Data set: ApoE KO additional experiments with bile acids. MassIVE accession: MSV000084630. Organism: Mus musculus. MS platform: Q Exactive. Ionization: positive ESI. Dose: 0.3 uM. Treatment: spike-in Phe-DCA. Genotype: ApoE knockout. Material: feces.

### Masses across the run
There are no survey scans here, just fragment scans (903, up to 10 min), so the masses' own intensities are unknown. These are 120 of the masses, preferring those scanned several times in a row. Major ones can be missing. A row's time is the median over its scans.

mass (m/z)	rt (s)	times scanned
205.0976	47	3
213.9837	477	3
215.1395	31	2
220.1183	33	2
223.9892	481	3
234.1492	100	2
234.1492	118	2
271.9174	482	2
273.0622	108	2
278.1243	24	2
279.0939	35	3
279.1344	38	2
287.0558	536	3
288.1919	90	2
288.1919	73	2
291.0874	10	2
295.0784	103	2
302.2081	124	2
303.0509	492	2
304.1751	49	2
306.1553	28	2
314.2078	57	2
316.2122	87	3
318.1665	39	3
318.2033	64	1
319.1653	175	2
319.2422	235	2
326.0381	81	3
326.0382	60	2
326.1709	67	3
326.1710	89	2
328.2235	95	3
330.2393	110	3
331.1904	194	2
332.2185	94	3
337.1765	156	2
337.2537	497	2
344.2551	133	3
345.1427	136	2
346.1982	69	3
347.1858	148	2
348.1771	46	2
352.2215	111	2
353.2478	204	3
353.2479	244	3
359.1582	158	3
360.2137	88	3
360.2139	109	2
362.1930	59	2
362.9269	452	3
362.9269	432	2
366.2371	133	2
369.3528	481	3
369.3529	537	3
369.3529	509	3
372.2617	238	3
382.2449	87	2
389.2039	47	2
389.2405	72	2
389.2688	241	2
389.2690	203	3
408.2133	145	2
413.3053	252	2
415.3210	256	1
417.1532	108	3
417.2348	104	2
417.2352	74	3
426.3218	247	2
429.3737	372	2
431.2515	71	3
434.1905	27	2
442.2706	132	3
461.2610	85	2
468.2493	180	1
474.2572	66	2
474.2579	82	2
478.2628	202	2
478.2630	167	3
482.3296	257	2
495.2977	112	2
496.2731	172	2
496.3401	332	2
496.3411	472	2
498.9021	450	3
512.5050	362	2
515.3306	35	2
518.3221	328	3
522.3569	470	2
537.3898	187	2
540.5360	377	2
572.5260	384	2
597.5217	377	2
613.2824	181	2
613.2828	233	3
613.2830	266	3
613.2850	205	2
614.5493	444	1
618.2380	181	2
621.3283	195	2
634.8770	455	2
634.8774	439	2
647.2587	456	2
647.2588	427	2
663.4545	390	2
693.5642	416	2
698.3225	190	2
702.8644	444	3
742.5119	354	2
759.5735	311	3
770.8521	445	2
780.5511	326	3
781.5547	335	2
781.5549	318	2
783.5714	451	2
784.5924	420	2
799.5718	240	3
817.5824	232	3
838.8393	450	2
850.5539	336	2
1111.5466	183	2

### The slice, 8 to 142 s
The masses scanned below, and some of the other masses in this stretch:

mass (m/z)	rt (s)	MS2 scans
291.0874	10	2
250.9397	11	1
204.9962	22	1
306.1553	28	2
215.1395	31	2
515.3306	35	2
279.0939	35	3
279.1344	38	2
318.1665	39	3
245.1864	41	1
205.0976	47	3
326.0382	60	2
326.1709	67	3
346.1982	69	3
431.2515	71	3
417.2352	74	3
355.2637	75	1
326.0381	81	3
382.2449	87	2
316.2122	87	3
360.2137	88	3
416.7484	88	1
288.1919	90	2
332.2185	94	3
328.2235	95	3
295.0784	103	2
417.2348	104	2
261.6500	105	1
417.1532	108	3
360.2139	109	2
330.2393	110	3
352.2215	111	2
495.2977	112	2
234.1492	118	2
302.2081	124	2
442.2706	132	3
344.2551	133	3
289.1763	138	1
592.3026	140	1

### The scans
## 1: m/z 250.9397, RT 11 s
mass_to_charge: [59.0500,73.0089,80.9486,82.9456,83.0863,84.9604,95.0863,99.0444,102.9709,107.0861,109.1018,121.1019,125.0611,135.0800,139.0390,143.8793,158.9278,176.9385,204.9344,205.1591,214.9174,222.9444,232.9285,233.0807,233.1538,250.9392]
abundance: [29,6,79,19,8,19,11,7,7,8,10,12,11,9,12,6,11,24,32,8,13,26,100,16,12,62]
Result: Reads as inorganic or metal-containing ion.

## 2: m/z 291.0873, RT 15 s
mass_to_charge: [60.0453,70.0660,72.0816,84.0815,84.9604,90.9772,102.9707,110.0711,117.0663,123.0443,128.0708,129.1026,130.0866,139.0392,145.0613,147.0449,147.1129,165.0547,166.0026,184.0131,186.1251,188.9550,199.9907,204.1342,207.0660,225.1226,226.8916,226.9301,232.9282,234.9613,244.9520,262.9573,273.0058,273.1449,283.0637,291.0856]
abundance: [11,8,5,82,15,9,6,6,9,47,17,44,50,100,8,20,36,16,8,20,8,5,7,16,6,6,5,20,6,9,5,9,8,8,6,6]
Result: Tentative formulas, best first: C8H15N6O4S+, score 0.12. Low-mass fragments fit 139.0392 C7H7O3+, 130.0866 C6H12NO2+, 129.1026 C6H13N2O+, 123.0443 C7H7O2+, 84.0815 C5H10N+. Often a marker: 84.0815 (lysine or pipecolate immonium); isomers are possible.

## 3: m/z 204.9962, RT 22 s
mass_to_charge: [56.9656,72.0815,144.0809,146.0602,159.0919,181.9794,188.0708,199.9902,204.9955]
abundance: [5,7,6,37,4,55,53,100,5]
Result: No annotation.

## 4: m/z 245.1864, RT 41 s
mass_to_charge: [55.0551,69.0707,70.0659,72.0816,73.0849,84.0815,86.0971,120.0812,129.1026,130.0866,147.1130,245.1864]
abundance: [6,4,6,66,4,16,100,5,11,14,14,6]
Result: Fragments: 86.0971 C5H12N+, 72.0816 C4H10N+. Tentatively Leucylleucine, CC(C)CC(N)C(=O)NC(CC(C)C)C(=O)O or a related isomer (C12H24N2O3, [M+H]+). Likely class: Carboxylic acids and derivatives.
Ranked candidates for C12H24N2O3 [M+H]+: Leucylleucine, CC(C)CC(N)C(=O)NC(CC(C)C)C(=O)O, p=0.11; Isoleucylisoleucine, CCC(C)C(N)C(=O)NC(C(=O)O)C(C)CC, p=0.06; H-Leu-Ile-OH, CCC(C)C(NC(=O)C(N)CC(C)C)C(=O)O, p=0.06; H-Ile-Leu-OH, CCC(C)C(N)C(=O)NC(CC(C)C)C(=O)O, p=0.03; other, p=0.74

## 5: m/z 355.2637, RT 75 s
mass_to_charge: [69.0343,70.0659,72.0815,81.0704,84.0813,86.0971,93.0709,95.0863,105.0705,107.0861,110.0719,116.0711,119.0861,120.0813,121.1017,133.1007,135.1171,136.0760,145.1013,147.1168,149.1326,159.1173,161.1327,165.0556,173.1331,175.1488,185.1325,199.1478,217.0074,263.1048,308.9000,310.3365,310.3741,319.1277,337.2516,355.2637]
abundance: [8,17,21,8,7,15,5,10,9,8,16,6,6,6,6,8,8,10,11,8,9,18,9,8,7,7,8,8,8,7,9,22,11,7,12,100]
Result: Low-mass fragments fit 159.1173 C12H15+, 145.1013 C11H13+, 86.0971 C5H12N+, 72.0815 C4H10N+, 70.0659 C4H8N+. Often a marker: 86.0971 (leucine or isoleucine immonium), 70.0659 (proline immonium); isomers are possible.

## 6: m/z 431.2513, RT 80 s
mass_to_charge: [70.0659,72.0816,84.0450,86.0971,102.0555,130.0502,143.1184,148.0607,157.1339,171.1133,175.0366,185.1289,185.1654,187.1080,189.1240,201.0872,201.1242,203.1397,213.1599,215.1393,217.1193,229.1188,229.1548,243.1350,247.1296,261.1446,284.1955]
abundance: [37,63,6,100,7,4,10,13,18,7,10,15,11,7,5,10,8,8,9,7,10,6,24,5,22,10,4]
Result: Peaks explained: 229.1548 C11H21N2O3+, 86.0971 C5H12N+, 72.0816 C4H10N+, 70.0659 C4H8N+. Tentatively CCC(C)C(N)C(=O)NC(C)C(=O)NC(C(=O)NC(CCC(=O)O)C(=O)O)C(C)C or a related isomer (C19H34N4O7, [M+H]+).

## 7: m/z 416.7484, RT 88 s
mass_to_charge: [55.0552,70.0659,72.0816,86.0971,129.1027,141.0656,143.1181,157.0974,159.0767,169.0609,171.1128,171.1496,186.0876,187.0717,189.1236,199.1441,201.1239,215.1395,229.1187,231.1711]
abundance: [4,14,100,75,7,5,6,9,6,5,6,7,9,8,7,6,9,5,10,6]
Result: Low-mass fragments fit 171.1496 C9H19N2O+, 157.0974 C7H13N2O2+, 86.0971 C5H12N+, 72.0816 C4H10N+, 70.0659 C4H8N+. Often a marker: 86.0971 (leucine or isoleucine immonium); isomers are possible.

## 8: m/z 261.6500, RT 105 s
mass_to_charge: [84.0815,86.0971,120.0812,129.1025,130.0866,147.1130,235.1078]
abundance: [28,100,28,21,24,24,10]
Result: No confident match or formula.

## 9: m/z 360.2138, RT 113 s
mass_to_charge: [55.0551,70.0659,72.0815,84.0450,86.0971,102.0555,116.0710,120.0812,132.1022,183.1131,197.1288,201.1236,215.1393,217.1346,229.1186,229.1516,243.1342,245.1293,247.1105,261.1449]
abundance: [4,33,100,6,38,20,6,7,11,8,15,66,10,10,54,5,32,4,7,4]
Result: Fragment formulas: 229.1186 C10H17N2O4+, 201.1236 C9H17N2O3+, 72.0815 C4H10N+. C16H30N3O6+; most likely C16H29N3O6 as [M+H]+. No structure assigned.
Ranked candidates for C16H29N3O6 [M+H]+: Val-Glu-Leu, CC(C)CC(NC(=O)C(CCC(=O)O)NC(=O)C(N)C(C)C)C(=O)O, p=0.06; Glu-Val-Leu, CC(C)CC(NC(=O)C(NC(=O)C(N)CCC(=O)O)C(C)C)C(=O)O, p=0.04; other, p=0.90

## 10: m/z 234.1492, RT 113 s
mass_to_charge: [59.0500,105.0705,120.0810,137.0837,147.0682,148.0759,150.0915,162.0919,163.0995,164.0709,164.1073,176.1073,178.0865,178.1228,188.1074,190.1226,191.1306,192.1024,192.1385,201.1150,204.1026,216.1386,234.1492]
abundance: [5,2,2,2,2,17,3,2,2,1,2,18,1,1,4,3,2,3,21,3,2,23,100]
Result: Assigned product ions: 216.1386 C14H18NO+, 192.1385 C12H18NO+. Composition C14H20NO2+; not identified further.

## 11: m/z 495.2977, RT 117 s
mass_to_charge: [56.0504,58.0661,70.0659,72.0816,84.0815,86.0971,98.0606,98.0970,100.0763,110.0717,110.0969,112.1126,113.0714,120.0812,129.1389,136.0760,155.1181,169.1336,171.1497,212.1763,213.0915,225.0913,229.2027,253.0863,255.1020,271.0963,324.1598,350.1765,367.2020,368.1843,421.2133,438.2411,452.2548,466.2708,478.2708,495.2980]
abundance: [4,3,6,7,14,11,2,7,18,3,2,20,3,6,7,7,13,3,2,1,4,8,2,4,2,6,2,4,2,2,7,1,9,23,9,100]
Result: Assigned ions: 466.2708 C27H36N3O4+, 155.1181 C8H15N2O+, 112.1126 C7H14N+, 100.0763 C5H10NO+, 86.0971 C5H12N+, 84.0815 C5H10N+. C28H39N4O4+; most likely C28H38N4O4 as [M+H]+. No structure assigned. Likely class: Macrolactams.
Ranked candidates for C28H38N4O4 [M+H]+: O=C1CC2NCCCNCCCCN(CCCN1)C(=O)CCc1ccc(O)c(c1)Oc1ccc2cc1 (in silico), p=0.17; O=C1CC2NCCCNCCCCN(CCCN1)C(=O)C(Cc1ccc(O)cc1)c1cc2ccc1O (in silico), p=0.03; other, p=0.80

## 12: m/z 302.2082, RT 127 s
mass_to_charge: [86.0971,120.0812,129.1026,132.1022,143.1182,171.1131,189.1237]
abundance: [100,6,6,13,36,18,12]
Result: Fragments: 171.1131 C8H15N2O2+, 143.1182 C7H15N2O+, 132.1022 C6H14NO2+, 86.0971 C5H12N+. C14H28N3O4+; most likely C14H27N3O4 as [M+H]+. No structure assigned.

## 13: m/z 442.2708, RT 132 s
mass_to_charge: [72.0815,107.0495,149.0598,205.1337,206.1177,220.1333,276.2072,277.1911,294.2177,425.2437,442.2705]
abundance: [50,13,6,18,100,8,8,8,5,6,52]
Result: Fragment formulas: 206.1177 C12H16NO2+, 205.1337 C12H17N2O+, 107.0495 C7H7O+, 72.0815 C4H10N+. C25H36N3O4+; most likely C25H35N3O4 as [M+H]+. No structure assigned. Likely class: Phenols.
Ranked candidates for C25H35N3O4 [M+H]+: NCCCCN(CCCNC(=O)CCc1ccc(O)cc1)C(=O)CCc1ccc(O)cc1 (in silico), p=0.17; O=C(CCc1ccc(O)cc1)NCCCCNCCCNC(=O)CCc1ccc(O)cc1 (in silico), p=0.03; other, p=0.80

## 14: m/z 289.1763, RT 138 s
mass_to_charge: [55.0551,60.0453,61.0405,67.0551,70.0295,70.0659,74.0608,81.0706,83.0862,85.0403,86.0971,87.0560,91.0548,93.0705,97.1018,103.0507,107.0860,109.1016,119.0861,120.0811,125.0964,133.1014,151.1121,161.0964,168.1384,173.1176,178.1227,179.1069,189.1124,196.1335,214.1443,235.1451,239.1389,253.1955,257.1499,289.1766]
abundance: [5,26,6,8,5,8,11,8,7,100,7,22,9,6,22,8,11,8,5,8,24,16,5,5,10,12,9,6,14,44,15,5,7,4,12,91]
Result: Tentative formulas, best first: C13H25N2O5+, score 0.62. The first would be C13H24N2O5 as [M+H]+. Under C13H25N2O5+: peaks explained: 196.1335 C11H18NO2+, 85.0403 C3H5N2O+. Losses from the precursor: CH4O to 257.1499, C2H5NO2 to 214.1443.

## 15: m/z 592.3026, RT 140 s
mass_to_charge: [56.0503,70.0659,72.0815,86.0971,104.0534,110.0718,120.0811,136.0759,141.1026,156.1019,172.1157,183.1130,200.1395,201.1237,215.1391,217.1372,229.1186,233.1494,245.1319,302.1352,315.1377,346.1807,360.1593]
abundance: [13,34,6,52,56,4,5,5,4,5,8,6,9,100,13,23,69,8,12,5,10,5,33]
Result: Low-mass fragments fit 120.0811 C8H10N+, 86.0971 C5H12N+, 72.0815 C4H10N+, 70.0659 C4H8N+. Often a marker: 86.0971 (leucine or isoleucine immonium), 70.0659 (proline immonium); isomers are possible.

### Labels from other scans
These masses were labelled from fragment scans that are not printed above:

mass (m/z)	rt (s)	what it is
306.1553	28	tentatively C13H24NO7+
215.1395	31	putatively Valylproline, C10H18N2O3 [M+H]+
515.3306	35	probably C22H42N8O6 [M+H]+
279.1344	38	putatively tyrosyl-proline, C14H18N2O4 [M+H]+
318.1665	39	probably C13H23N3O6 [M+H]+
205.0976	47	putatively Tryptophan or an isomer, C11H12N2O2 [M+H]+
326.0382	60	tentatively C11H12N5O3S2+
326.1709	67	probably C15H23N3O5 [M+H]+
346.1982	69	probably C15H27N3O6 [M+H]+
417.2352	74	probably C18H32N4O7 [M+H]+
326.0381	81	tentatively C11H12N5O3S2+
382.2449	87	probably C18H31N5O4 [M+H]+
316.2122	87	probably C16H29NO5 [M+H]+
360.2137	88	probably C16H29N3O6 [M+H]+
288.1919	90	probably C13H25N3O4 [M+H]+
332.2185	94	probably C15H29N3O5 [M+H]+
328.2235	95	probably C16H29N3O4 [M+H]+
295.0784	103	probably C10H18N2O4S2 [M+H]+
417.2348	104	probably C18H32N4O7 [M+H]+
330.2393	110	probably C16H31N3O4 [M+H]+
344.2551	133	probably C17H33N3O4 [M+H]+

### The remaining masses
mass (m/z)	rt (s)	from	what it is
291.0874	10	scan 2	no label
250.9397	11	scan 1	probably an inorganic or metal-containing ion
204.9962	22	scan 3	no label
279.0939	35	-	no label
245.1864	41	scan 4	tentatively Leucylleucine or an isomer, C12H24N2O3 [M+H]+
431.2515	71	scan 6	tentatively CCC(C)C(N)C(=O)NC(C)C(=O)NC(C(=O)NC(CCC(=O)O)C(=O)O)C(C)C or an isomer, C19H34N4O7 [M+H]+
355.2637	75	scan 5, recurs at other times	no label (perhaps background, or a peak's tail)
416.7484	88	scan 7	no label
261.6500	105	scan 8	no label
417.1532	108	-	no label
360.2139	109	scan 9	probably C16H29N3O6 [M+H]+
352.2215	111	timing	probably [M+Na]+ of the molecule that gives 330.2393 (C16H31N3O4)
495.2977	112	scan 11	probably C28H38N4O4 [M+H]+
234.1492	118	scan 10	C14H20NO2+
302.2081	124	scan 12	probably C14H27N3O4 [M+H]+
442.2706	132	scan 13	probably C25H35N3O4 [M+H]+
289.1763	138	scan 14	no label
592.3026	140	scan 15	no label

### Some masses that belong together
- At 110 s, 2 masses probably come from one molecule, C16H31N3O4: 330.2393 [M+H]+ and 352.2215 [M+Na]+.